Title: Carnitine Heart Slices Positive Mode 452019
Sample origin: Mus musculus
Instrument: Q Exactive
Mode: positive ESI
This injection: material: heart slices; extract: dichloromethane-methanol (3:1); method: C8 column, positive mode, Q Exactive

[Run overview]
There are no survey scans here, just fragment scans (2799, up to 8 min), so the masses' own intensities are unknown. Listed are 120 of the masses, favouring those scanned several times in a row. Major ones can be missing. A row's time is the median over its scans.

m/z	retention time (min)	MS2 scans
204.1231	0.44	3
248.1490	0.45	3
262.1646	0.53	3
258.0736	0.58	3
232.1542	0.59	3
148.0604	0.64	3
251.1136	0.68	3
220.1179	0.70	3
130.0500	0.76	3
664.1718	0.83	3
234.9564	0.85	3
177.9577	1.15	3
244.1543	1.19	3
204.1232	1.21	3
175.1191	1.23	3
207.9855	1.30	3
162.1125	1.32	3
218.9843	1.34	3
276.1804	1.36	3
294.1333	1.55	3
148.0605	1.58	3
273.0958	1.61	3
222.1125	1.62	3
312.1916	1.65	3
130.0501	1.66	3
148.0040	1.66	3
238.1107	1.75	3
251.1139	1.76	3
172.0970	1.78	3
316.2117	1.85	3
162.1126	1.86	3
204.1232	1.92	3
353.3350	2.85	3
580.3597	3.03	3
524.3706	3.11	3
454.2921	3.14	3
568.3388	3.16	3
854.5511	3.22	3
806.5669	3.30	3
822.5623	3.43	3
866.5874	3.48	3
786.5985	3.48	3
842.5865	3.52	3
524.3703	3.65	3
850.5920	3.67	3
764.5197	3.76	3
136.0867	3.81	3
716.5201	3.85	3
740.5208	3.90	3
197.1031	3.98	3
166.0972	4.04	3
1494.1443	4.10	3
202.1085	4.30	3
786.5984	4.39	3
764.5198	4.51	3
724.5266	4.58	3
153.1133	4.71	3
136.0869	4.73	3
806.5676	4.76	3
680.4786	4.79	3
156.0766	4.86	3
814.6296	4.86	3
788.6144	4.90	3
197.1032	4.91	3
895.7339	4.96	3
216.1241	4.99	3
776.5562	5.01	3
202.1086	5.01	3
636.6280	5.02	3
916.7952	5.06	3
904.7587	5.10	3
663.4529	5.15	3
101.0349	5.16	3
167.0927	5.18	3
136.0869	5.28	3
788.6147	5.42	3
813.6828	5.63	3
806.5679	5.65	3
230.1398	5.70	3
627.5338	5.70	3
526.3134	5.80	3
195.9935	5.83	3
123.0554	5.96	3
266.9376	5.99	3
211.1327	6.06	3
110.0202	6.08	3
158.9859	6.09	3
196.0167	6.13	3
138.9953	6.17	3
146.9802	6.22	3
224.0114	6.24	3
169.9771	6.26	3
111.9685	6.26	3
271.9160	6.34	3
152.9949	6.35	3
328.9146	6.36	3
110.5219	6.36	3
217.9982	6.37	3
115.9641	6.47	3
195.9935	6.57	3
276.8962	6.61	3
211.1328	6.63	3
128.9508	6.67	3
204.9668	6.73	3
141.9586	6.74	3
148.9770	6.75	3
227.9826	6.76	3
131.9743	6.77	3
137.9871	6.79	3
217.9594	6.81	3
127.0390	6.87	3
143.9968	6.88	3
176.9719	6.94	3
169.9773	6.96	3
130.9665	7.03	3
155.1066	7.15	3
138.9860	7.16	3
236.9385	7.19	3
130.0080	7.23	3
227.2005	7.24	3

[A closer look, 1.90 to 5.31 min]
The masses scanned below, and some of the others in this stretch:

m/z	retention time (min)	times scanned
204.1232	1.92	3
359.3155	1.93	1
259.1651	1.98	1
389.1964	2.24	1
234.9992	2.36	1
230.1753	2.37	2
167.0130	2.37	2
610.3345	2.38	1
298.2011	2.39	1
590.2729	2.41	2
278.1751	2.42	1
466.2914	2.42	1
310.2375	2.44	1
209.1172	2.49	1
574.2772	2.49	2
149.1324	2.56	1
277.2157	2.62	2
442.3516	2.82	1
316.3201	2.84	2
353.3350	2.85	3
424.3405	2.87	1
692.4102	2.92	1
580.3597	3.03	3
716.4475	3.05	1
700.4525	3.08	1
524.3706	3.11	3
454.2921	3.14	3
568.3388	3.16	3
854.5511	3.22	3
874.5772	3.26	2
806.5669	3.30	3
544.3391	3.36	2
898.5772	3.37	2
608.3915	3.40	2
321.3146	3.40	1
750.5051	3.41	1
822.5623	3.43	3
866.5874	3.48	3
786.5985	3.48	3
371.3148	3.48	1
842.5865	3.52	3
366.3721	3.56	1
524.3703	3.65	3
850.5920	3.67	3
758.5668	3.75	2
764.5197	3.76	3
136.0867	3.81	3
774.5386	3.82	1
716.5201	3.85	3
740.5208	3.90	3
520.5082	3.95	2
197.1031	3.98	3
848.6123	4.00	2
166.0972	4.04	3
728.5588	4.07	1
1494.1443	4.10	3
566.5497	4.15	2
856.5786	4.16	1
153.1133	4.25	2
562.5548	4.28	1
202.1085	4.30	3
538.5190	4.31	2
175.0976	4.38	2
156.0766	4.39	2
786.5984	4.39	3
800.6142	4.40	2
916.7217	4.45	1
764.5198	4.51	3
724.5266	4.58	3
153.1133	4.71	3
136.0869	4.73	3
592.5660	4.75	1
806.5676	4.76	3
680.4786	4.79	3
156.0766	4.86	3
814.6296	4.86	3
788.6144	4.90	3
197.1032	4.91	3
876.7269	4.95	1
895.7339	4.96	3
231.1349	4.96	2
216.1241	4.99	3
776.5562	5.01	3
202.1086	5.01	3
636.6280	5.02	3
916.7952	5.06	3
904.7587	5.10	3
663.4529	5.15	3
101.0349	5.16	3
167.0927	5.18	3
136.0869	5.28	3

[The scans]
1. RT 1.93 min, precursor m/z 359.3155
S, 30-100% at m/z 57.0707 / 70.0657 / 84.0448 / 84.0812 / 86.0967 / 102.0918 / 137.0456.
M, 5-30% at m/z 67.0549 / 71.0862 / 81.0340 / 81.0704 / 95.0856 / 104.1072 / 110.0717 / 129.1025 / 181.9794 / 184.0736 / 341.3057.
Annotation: Mass differences fit H2O to 341.3057. By mass alone: 129.1025 C6H13N2O+, 110.0717 C5H8N3+, 104.1072 C5H14NO+, 102.0918 C5H12NO+, 95.0856 C7H11+, 86.0967 C5H12N+, 84.0812 C5H10N+, 84.0448 C4H6NO+, 81.0704 C6H9+, 81.0340 C5H5O+, 71.0862 C5H11+, 70.0657 C4H8N+, 67.0549 C5H7+, 57.0707 C4H9+. Commonly read as 110.0717 (histidine immonium), 104.1072 (choline), 84.0812 (lysine or pipecolate immonium), though other structures fit.

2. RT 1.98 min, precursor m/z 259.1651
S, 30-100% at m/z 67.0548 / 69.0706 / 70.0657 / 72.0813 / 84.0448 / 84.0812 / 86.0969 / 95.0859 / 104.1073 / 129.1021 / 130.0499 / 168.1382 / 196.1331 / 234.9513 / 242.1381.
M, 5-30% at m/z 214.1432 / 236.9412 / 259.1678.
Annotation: Tentative composition C12H23N2O4+. Likely class: Carboxylic acids and derivatives.
Fragment ions:
67.0548: C5H7+
69.0706: C5H9+
70.0657: C4H8N+
72.0813: C4H10N+
84.0448: C4H6NO+
84.0812: C5H10N+
86.0969: C5H12N+
95.0859: C7H11+
104.1073: C5H14NO+
129.1021: C6H13N2O+
130.0499: C5H8NO3+
168.1382: C10H18NO+
196.1331: C11H18NO2+
259.1678: C12H23N2O4+ precursor

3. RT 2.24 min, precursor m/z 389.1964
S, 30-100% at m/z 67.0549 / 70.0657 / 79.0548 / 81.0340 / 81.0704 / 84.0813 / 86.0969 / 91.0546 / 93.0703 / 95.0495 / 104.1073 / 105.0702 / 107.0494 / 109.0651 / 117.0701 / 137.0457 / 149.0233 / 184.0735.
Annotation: By mass alone: 117.0701 C9H9+, 109.0651 C7H9O+, 107.0494 C7H7O+, 105.0702 C8H9+, 104.1073 C5H14NO+, 95.0495 C6H7O+, 93.0703 C7H9+, 91.0546 C7H7+, 86.0969 C5H12N+, 84.0813 C5H10N+, 81.0704 C6H9+, 81.0340 C5H5O+, 79.0548 C6H7+, 70.0657 C4H8N+, 67.0549 C5H7+. Commonly read as 104.1073 (choline), 91.0546 (benzyl or tropylium), 84.0813 (lysine or pipecolate immonium), though other structures fit.

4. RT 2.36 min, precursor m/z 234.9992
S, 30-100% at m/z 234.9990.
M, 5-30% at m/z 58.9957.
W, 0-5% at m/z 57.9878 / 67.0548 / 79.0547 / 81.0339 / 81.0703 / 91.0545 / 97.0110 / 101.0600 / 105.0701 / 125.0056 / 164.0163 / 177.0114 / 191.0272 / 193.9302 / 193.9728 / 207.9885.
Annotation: Likely formula C10H6N2OS2 ([M+H]+, ion C10H7N2OS2+).
Fragment ions:
58.9957: C2H3S+
125.0056: C6H5OS+
164.0163: C8H6NOS+
177.0114: C8H5N2OS+
191.0272: C9H7N2OS+
207.9885: C9H6NOS2+
234.9990: C10H7N2OS2+ precursor
Structure candidates for C10H6N2OS2 [M+H]+, most likely first:
2-(1,3-thiazol-2-yl)-1,3-benzothiazol-6-ol, Oc1ccc2nc(-c3nccs3)sc2c1 (in silico): 0.18
none of these: 0.82

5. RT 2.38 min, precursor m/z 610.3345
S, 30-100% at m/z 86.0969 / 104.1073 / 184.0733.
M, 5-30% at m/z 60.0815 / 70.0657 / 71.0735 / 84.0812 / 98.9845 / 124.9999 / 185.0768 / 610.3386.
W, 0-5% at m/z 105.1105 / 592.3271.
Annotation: Likely formula C28H52NO11P ([M+H]+, ion C28H53NO11P+).
Fragment ions:
60.0815: C3H10N+
70.0657: C4H8N+
84.0812: C5H10N+
86.0969: C5H12N+
98.9845: H4O4P+
104.1073: C5H14NO+
124.9999: C2H6O4P+
592.3271: C28H51NO10P+
610.3386: C28H53NO11P+ precursor
Structure candidates for C28H52NO11P [M+H]+, most likely first:
CCCCCC(O)C=CC1OC(O)CC(O)C1CC=CCCCC(=O)OC(CO)COP(=O)([O-])OCC[N+](C)(C)C (in silico): 0.20
none of these: 0.80

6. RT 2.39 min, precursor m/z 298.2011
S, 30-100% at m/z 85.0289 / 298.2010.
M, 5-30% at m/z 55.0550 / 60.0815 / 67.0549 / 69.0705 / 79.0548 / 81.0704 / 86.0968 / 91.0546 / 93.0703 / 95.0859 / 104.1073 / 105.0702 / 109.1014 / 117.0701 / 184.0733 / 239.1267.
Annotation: Lipid: CAR 9:2 (C16H27NO4, [M+H]+). Double-bond position and branching are not determined.
Fragment ions:
55.0550: C4H7+
60.0815: C3H10N+
67.0549: C5H7+
69.0705: C5H9+
79.0548: C6H7+
81.0704: C6H9+
85.0289: C4H5O2+
86.0968: C5H12N+
91.0546: C7H7+
93.0703: C7H9+
95.0859: C7H11+
104.1073: C5H14NO+
105.0702: C8H9+
109.1014: C8H13+
117.0701: C9H9+
298.2010: C16H28NO4+ precursor

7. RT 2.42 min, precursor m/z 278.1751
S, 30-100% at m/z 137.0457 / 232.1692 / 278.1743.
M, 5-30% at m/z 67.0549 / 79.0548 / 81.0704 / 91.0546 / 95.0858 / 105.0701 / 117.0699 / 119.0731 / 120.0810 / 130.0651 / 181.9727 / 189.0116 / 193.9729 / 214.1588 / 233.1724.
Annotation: Likely formula C16H23NO3 ([M+H]+, ion C16H24NO3+).
Fragment ions:
67.0549: C5H7+
79.0548: C6H7+
81.0704: C6H9+
91.0546: C7H7+
95.0858: C7H11+
105.0701: C8H9+
117.0699: C9H9+
119.0731: C8H9N+•
120.0810: C8H10N+
130.0651: C9H8N+
214.1588: C15H20N+
232.1692: C15H22NO+
278.1743: C16H24NO3+ precursor

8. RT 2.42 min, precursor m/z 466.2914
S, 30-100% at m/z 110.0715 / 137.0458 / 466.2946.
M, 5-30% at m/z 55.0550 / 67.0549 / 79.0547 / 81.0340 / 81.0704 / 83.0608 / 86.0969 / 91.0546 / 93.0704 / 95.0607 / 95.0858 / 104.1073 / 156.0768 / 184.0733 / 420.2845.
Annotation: Lipid: LPC 14:1 (C22H44NO7P, [M+H]+).
Fragment ions:
55.0550: C4H7+
67.0549: C5H7+
79.0547: C6H7+
81.0340: C5H5O+
81.0704: C6H9+
86.0969: C5H12N+
91.0546: C7H7+
93.0704: C7H9+
95.0858: C7H11+
104.1073: C5H14NO+
466.2946: C22H45NO7P+ precursor

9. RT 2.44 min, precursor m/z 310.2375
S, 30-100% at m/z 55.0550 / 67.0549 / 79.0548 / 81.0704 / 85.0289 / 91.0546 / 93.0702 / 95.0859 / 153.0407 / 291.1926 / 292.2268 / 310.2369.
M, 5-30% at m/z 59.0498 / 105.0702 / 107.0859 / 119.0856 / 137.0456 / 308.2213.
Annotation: Ion formula C18H32NO3+; adduct and structure open.
Fragment ions:
55.0550: C4H7+
59.0498: C3H7O+
67.0549: C5H7+
79.0548: C6H7+
81.0704: C6H9+
85.0289: C4H5O2+
91.0546: C7H7+
93.0702: C7H9+
95.0859: C7H11+
105.0702: C8H9+
107.0859: C8H11+
119.0856: C9H11+
292.2268: C18H30NO2+
310.2369: C18H32NO3+ precursor

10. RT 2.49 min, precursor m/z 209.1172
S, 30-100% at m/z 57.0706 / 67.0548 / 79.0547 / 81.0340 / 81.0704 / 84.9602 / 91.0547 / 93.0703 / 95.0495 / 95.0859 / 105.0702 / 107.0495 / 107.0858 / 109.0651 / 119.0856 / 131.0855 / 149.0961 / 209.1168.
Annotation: Ion formula C12H17O3+; adduct and structure open. May be an in-source fragment.
Fragment ions:
57.0706: C4H9+
67.0548: C5H7+
79.0547: C6H7+
81.0340: C5H5O+
81.0704: C6H9+
91.0547: C7H7+
93.0703: C7H9+
95.0495: C6H7O+
95.0859: C7H11+
105.0702: C8H9+
107.0495: C7H7O+
107.0858: C8H11+
109.0651: C7H9O+
119.0856: C9H11+
131.0855: C10H11+
149.0961: C10H13O+
209.1168: C12H17O3+ precursor

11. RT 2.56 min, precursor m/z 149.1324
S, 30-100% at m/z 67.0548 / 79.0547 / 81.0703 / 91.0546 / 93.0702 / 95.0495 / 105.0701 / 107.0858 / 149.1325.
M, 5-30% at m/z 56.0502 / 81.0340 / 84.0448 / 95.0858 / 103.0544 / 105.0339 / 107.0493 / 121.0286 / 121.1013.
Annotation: Ion formula C11H17+; adduct and structure open.
Fragment ions:
67.0548: C5H7+
79.0547: C6H7+
81.0703: C6H9+
91.0546: C7H7+
93.0702: C7H9+
95.0858: C7H11+
105.0701: C8H9+
107.0858: C8H11+
121.1013: C9H13+
149.1325: C11H17+ precursor

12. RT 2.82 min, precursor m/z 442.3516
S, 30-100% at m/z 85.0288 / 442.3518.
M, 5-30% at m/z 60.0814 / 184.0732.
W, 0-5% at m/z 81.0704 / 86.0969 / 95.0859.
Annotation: [M+H]+ of CAR 18:1;O, C25H47NO5 (rule-based lipid annotation).
Fragment ions:
60.0814: C3H10N+
81.0704: C6H9+
85.0288: C4H5O2+
86.0969: C5H12N+
95.0859: C7H11+
442.3518: C25H48NO5+ precursor

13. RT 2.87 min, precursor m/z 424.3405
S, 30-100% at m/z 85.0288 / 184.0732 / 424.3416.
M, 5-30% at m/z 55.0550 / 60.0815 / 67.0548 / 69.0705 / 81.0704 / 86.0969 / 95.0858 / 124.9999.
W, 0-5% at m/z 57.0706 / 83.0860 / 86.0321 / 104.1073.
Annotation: Elutes with scan 12, and the two masses fit one molecule, C25H47NO5, as [M+H]+ there and [M+H-H2O]+ here. Going by this scan only: By mass alone: 95.0858 C7H11+, 86.0969 C5H12N+, 85.0288 C4H5O2+, 81.0704 C6H9+, 69.0705 C5H9+, 67.0548 C5H7+, 60.0815 C3H10N+, 55.0550 C4H7+. Commonly read as 85.0288 (the acylcarnitine marker), though other structures fit.

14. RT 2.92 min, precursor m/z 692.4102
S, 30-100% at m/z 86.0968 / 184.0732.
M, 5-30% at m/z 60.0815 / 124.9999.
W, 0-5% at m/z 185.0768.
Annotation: Likely formula C34H62NO11P ([M+H]+, ion C34H63NO11P+).
Fragment ions:
60.0815: C3H10N+
86.0968: C5H12N+
124.9999: C2H6O4P+

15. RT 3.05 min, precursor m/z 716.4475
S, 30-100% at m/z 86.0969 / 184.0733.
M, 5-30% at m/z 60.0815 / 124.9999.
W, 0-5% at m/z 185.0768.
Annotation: Ion formula C35H68NNaO10P+; adduct and structure open. Another ion of the same compound would help confirm this.
Fragment ions:
60.0815: C3H10N+
86.0969: C5H12N+

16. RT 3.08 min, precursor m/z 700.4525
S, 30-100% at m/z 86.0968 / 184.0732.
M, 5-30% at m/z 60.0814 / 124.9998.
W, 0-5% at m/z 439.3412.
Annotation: Ion formula C35H68NNaO9P+; adduct and structure open. Likely class: Glycerophospholipids. Another ion of the same compound would help confirm this.
Fragment ions:
60.0814: C3H10N+
86.0968: C5H12N+

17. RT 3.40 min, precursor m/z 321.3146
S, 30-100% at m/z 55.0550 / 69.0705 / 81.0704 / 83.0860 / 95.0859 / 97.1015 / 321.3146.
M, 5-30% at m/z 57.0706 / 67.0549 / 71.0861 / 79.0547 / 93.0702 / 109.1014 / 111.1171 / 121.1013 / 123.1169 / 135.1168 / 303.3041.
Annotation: Ion formula C22H41O+; adduct and structure open. Likely class: Fatty Acyls.
Fragment ions:
55.0550: C4H7+
57.0706: C4H9+
67.0549: C5H7+
69.0705: C5H9+
71.0861: C5H11+
79.0547: C6H7+
81.0704: C6H9+
83.0860: C6H11+
93.0702: C7H9+
95.0859: C7H11+
97.1015: C7H13+
109.1014: C8H13+
111.1171: C8H15+
121.1013: C9H13+
123.1169: C9H15+
135.1168: C10H15+
303.3041: C22H39+
321.3146: C22H41O+ precursor

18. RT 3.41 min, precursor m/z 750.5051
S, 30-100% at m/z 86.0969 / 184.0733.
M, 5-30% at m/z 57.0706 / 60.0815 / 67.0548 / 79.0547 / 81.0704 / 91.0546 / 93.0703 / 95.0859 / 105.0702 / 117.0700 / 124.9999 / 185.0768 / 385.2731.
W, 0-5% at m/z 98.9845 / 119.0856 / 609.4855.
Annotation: Fragments are those of a phosphatidylcholine. Mass fits PC 34:6, C42H72NO8P, as [M+H]+. Sum composition; the individual chains are not resolved.
Fragment ions:
57.0706: C4H9+
60.0815: C3H10N+
67.0548: C5H7+
79.0547: C6H7+
81.0704: C6H9+
86.0969: C5H12N+
91.0546: C7H7+
93.0703: C7H9+
95.0859: C7H11+
98.9845: H4O4P+
105.0702: C8H9+
117.0700: C9H9+
119.0856: C9H11+
124.9999: C2H6O4P+

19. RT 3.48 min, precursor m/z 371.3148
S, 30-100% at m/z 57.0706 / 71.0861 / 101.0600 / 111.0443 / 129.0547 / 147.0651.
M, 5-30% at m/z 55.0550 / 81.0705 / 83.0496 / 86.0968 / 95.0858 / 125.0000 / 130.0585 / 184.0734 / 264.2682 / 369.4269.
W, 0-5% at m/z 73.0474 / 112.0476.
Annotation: [M+H]+ of C22H42O4. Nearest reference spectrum Di(2-ethylhexyl) adipate, CCCCC(CC)COC(=O)CCCCC(=O)OCC(CC)CCCC; the fit is partial, so an isomer is as likely. Belongs to Lipids and lipid-like molecules > Fatty Acyls.
Fragment ions:
55.0550: C4H7+
57.0706: C4H9+
71.0861: C5H11+
83.0496: C5H7O+
101.0600: C5H9O2+
111.0443: C6H7O2+
129.0547: C6H9O3+
147.0651: C6H11O4+

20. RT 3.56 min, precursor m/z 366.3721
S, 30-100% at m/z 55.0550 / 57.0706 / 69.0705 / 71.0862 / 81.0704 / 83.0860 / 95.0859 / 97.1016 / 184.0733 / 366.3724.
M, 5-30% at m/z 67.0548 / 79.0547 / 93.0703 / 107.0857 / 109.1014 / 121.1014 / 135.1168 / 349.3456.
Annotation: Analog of FA 18:1 amide; mass difference +84.0939, +C6H12. 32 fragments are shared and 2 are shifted. That gives C24H47NO ([M+H]+). Most simply C6H12 more (longer chain), position undetermined. The link is tentative.
Fragment ions:
55.0550: C4H7+
57.0706: C4H9+
67.0548: C5H7+
69.0705: C5H9+
71.0862: C5H11+
79.0547: C6H7+
81.0704: C6H9+
83.0860: C6H11+
93.0703: C7H9+
95.0859: C7H11+
97.1016: C7H13+
107.0857: C8H11+
109.1014: C8H13+
121.1014: C9H13+
135.1168: C10H15+
366.3724: C24H48NO+ precursor

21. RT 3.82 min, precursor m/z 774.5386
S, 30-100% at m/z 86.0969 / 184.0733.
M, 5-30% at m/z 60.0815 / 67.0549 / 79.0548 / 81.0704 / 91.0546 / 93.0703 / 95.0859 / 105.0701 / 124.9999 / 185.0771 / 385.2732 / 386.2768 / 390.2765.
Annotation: Precursor ion composition C45H77NO7P+; no structure assigned.
Fragment ions:
60.0815: C3H10N+
67.0549: C5H7+
79.0548: C6H7+
81.0704: C6H9+
86.0969: C5H12N+
91.0546: C7H7+
93.0703: C7H9+
95.0859: C7H11+
105.0701: C8H9+
124.9999: C2H6O4P+
390.2765: C20H41NO4P+

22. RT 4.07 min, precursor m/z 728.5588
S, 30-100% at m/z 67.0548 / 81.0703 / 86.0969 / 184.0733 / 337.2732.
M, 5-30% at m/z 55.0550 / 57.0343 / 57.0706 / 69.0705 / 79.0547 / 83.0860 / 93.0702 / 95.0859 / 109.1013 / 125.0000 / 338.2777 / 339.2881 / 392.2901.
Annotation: Ion formula C41H79NO7P+; adduct and structure open.
Fragment ions:
55.0550: C4H7+
57.0343: C3H5O+
57.0706: C4H9+
67.0548: C5H7+
69.0705: C5H9+
79.0547: C6H7+
81.0703: C6H9+
83.0860: C6H11+
86.0969: C5H12N+
93.0702: C7H9+
95.0859: C7H11+
109.1013: C8H13+
125.0000: C2H6O4P+
337.2732: C21H37O3+

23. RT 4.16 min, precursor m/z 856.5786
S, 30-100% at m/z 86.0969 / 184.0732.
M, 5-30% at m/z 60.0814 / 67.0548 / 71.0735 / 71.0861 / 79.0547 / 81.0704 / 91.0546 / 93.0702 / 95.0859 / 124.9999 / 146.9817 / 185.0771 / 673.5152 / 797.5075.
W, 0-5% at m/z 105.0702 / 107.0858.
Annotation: Lipid PC 42:9 (C50H82NO8P, [M+H]+); chains and positions are not fixed.
Fragment ions:
60.0814: C3H10N+
67.0548: C5H7+
71.0861: C5H11+
79.0547: C6H7+
81.0704: C6H9+
86.0969: C5H12N+
91.0546: C7H7+
93.0702: C7H9+
95.0859: C7H11+
105.0702: C8H9+
107.0858: C8H11+
124.9999: C2H6O4P+

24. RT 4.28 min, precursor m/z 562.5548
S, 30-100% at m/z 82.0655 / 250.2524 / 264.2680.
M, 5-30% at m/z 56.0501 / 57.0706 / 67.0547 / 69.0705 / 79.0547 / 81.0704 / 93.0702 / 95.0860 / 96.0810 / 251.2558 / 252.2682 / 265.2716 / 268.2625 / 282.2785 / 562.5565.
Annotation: Level 3: Cer 37:1;O2 | C37H73NO3 | [M+H-H2O]+. Sum composition; the individual chains are not resolved.
Fragment ions:
56.0501: C3H6N+
57.0706: C4H9+
67.0547: C5H7+
69.0705: C5H9+
79.0547: C6H7+
81.0704: C6H9+
82.0655: C5H8N+
93.0702: C7H9+
95.0860: C7H11+
96.0810: C6H10N+
252.2682: C17H34N+
562.5565: C37H72NO2+ precursor

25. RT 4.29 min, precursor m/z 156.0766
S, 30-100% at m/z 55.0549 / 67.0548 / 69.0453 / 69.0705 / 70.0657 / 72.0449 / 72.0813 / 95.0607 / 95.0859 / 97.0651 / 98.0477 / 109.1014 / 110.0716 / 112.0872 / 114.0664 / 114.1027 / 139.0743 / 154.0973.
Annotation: Ion formula C6H10N3O2+; adduct and structure open.
Fragment ions:
55.0549: C4H7+
67.0548: C5H7+
69.0453: C3H5N2+
69.0705: C5H9+
70.0657: C4H8N+
72.0449: C3H6NO+
72.0813: C4H10N+
95.0607: C5H7N2+
110.0716: C5H8N3+
112.0872: C5H10N3+
114.0664: C4H8N3O+
139.0743: C6H9N3O+•
Structure candidates for C6H9N3O2 [M+H]+, most likely first:
histidine, NC(Cc1c[nH]cn1)C(=O)O: 0.12
none of these: 0.88

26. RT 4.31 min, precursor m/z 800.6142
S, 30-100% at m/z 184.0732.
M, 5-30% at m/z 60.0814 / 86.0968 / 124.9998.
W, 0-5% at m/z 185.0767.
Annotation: Ion formula C45H87NO8P+; adduct and structure open. Likely class: Glycerophospholipids.
Fragment ions:
60.0814: C3H10N+
86.0968: C5H12N+
124.9998: C2H6O4P+

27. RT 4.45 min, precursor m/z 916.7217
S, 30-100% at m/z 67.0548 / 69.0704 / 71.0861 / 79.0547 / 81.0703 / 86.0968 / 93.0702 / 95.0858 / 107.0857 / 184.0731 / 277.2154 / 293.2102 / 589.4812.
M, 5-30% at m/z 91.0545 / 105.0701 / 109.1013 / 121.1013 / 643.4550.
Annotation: By mass alone: 121.1013 C9H13+, 109.1013 C8H13+, 107.0857 C8H11+, 105.0701 C8H9+, 95.0858 C7H11+, 93.0702 C7H9+, 91.0545 C7H7+, 86.0968 C5H12N+, 81.0703 C6H9+, 79.0547 C6H7+, 71.0861 C5H11+, 69.0704 C5H9+, 67.0548 C5H7+. Commonly read as 91.0545 (benzyl or tropylium), though other structures fit.

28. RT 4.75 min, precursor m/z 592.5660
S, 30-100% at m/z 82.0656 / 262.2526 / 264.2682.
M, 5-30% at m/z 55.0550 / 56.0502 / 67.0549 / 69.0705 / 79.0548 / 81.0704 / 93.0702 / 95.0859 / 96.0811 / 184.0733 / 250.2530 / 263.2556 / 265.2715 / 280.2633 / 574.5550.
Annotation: [M+H]+ of Cer 38:2;O2, C38H73NO3 (rule-based lipid annotation). Only the total of carbons and double bonds is known.
Fragment ions:
55.0550: C4H7+
56.0502: C3H6N+
67.0549: C5H7+
69.0705: C5H9+
79.0548: C6H7+
81.0704: C6H9+
82.0656: C5H8N+
93.0702: C7H9+
95.0859: C7H11+
96.0811: C6H10N+
250.2530: C17H32N+
262.2526: C18H32N+
264.2682: C18H34N+
280.2633: C18H34NO+
574.5550: C38H72NO2+

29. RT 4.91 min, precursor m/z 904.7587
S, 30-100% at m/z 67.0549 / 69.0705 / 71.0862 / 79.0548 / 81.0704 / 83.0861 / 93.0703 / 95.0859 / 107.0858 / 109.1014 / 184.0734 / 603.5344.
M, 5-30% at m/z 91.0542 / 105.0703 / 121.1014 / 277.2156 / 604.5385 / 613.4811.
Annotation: By mass alone: 121.1014 C9H13+, 109.1014 C8H13+, 107.0858 C8H11+, 105.0703 C8H9+, 95.0859 C7H11+, 93.0703 C7H9+, 91.0542 C7H7+, 83.0861 C6H11+, 81.0704 C6H9+, 79.0548 C6H7+, 71.0862 C5H11+, 69.0705 C5H9+, 67.0549 C5H7+. Commonly read as 91.0542 (benzyl or tropylium), though other structures fit.

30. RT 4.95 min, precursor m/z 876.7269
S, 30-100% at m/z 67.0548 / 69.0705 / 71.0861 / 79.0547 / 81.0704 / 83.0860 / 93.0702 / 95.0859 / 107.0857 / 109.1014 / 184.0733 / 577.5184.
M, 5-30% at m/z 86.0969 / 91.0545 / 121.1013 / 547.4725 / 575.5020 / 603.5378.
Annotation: By mass alone: 121.1013 C9H13+, 109.1014 C8H13+, 107.0857 C8H11+, 95.0859 C7H11+, 93.0702 C7H9+, 91.0545 C7H7+, 86.0969 C5H12N+, 83.0860 C6H11+, 81.0704 C6H9+, 79.0547 C6H7+, 71.0861 C5H11+, 69.0705 C5H9+, 67.0548 C5H7+. Commonly read as 91.0545 (benzyl or tropylium), though other structures fit.

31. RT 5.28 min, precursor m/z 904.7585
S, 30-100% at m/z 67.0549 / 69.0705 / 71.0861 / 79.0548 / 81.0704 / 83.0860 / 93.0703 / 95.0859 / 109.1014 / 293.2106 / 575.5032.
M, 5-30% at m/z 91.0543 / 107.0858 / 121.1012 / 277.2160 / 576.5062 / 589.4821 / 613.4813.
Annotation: Tentative composition C55H102NO8+.
Fragment ions:
67.0549: C5H7+
69.0705: C5H9+
71.0861: C5H11+
79.0548: C6H7+
81.0704: C6H9+
83.0860: C6H11+
91.0543: C7H7+
93.0703: C7H9+
95.0859: C7H11+
107.0858: C8H11+
109.1014: C8H13+
121.1012: C9H13+
277.2160: C18H29O2+
293.2106: C18H29O3+
575.5032: C37H67O4+
589.4821: C37H65O5+

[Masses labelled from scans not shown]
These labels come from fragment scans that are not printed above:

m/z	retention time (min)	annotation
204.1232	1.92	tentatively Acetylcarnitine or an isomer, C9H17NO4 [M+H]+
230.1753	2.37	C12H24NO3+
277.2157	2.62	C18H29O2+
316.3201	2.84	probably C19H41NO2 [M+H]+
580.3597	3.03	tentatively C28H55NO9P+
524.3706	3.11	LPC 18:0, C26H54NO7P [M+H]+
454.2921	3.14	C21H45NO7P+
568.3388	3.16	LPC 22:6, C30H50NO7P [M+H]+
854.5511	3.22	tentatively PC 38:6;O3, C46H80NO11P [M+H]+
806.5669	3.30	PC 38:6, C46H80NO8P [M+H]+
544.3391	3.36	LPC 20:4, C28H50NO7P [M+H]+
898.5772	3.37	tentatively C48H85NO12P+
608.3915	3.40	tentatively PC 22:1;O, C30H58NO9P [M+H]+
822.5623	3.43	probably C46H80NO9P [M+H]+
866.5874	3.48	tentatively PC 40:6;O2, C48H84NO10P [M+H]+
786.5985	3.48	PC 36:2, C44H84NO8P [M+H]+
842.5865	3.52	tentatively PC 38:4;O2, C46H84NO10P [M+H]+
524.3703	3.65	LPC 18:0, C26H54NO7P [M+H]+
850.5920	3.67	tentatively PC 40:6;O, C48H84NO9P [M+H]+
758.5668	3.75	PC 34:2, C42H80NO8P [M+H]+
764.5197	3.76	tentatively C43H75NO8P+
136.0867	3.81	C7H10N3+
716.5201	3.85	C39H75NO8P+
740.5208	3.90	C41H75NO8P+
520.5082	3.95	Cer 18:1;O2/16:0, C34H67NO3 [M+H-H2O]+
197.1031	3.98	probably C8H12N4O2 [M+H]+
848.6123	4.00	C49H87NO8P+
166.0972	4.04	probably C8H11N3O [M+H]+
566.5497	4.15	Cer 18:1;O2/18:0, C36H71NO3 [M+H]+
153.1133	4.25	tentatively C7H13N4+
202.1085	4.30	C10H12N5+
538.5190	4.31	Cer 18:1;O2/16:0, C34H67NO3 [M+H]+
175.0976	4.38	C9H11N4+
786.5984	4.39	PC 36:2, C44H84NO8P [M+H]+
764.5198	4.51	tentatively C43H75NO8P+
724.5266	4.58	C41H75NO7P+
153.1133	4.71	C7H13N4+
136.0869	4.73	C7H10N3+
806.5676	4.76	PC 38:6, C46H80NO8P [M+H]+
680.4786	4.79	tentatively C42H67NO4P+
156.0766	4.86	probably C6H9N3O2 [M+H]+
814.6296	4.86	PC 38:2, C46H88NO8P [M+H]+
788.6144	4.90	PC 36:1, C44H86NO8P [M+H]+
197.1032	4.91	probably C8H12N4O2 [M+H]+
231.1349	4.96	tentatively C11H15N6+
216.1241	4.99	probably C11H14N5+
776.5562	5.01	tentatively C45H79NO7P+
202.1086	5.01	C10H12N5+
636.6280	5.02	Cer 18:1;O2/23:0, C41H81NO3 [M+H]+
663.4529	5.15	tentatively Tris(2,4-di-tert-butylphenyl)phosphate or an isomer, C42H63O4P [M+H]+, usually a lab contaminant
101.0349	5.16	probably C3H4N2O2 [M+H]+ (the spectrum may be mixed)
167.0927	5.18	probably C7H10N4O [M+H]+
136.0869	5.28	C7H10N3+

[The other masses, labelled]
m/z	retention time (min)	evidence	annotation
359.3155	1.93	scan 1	unknown
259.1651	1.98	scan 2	tentatively C12H23N2O4+
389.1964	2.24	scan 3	unknown
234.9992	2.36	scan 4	probably C10H6N2OS2 [M+H]+
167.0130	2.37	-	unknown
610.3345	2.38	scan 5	probably C28H52NO11P [M+H]+
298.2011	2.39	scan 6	CAR 9:2, C16H27NO4 [M+H]+
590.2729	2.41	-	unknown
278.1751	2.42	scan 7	probably C16H23NO3 [M+H]+
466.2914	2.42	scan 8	LPC 14:1, C22H44NO7P [M+H]+
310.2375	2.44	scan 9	C18H32NO3+
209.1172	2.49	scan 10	C12H17O3+
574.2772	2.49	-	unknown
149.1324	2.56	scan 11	C11H17+
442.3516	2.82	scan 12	CAR 18:1;O, C25H47NO5 [M+H]+
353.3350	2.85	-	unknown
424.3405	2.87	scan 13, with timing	probably [M+H-H2O]+ of the molecule that gives 442.3516 (CAR 18:1;O)
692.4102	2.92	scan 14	probably C34H62NO11P [M+H]+
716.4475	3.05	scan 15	probably C35H68NNaO10P+
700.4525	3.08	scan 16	probably C35H68NNaO9P+
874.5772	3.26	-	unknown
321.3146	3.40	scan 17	C22H41O+
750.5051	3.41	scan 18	PC 34:6, C42H72NO8P [M+H]+
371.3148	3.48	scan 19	tentatively Di(2-ethylhexyl) adipate or an isomer, C22H42O4 [M+H]+, usually a lab contaminant
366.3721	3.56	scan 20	probably C24H47NO [M+H]+
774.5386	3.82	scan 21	C45H77NO7P+
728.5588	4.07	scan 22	C41H79NO7P+
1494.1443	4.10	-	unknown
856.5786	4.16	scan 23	PC 42:9, C50H82NO8P [M+H]+
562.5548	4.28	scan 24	Cer 37:1;O2, C37H73NO3 [M+H-H2O]+
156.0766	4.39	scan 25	C6H10N3O2+
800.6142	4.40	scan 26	C45H87NO8P+
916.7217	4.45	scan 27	unknown
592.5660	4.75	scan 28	Cer 38:2;O2, C38H73NO3 [M+H]+
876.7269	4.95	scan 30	unknown
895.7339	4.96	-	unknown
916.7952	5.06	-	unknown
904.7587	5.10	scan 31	tentatively C55H102NO8+

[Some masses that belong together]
- At 2.82 min, 2 masses probably come from one molecule, CAR 18:1;O (C25H47NO5): 442.3516 [M+H]+ and 424.3405 [M+H-H2O]+.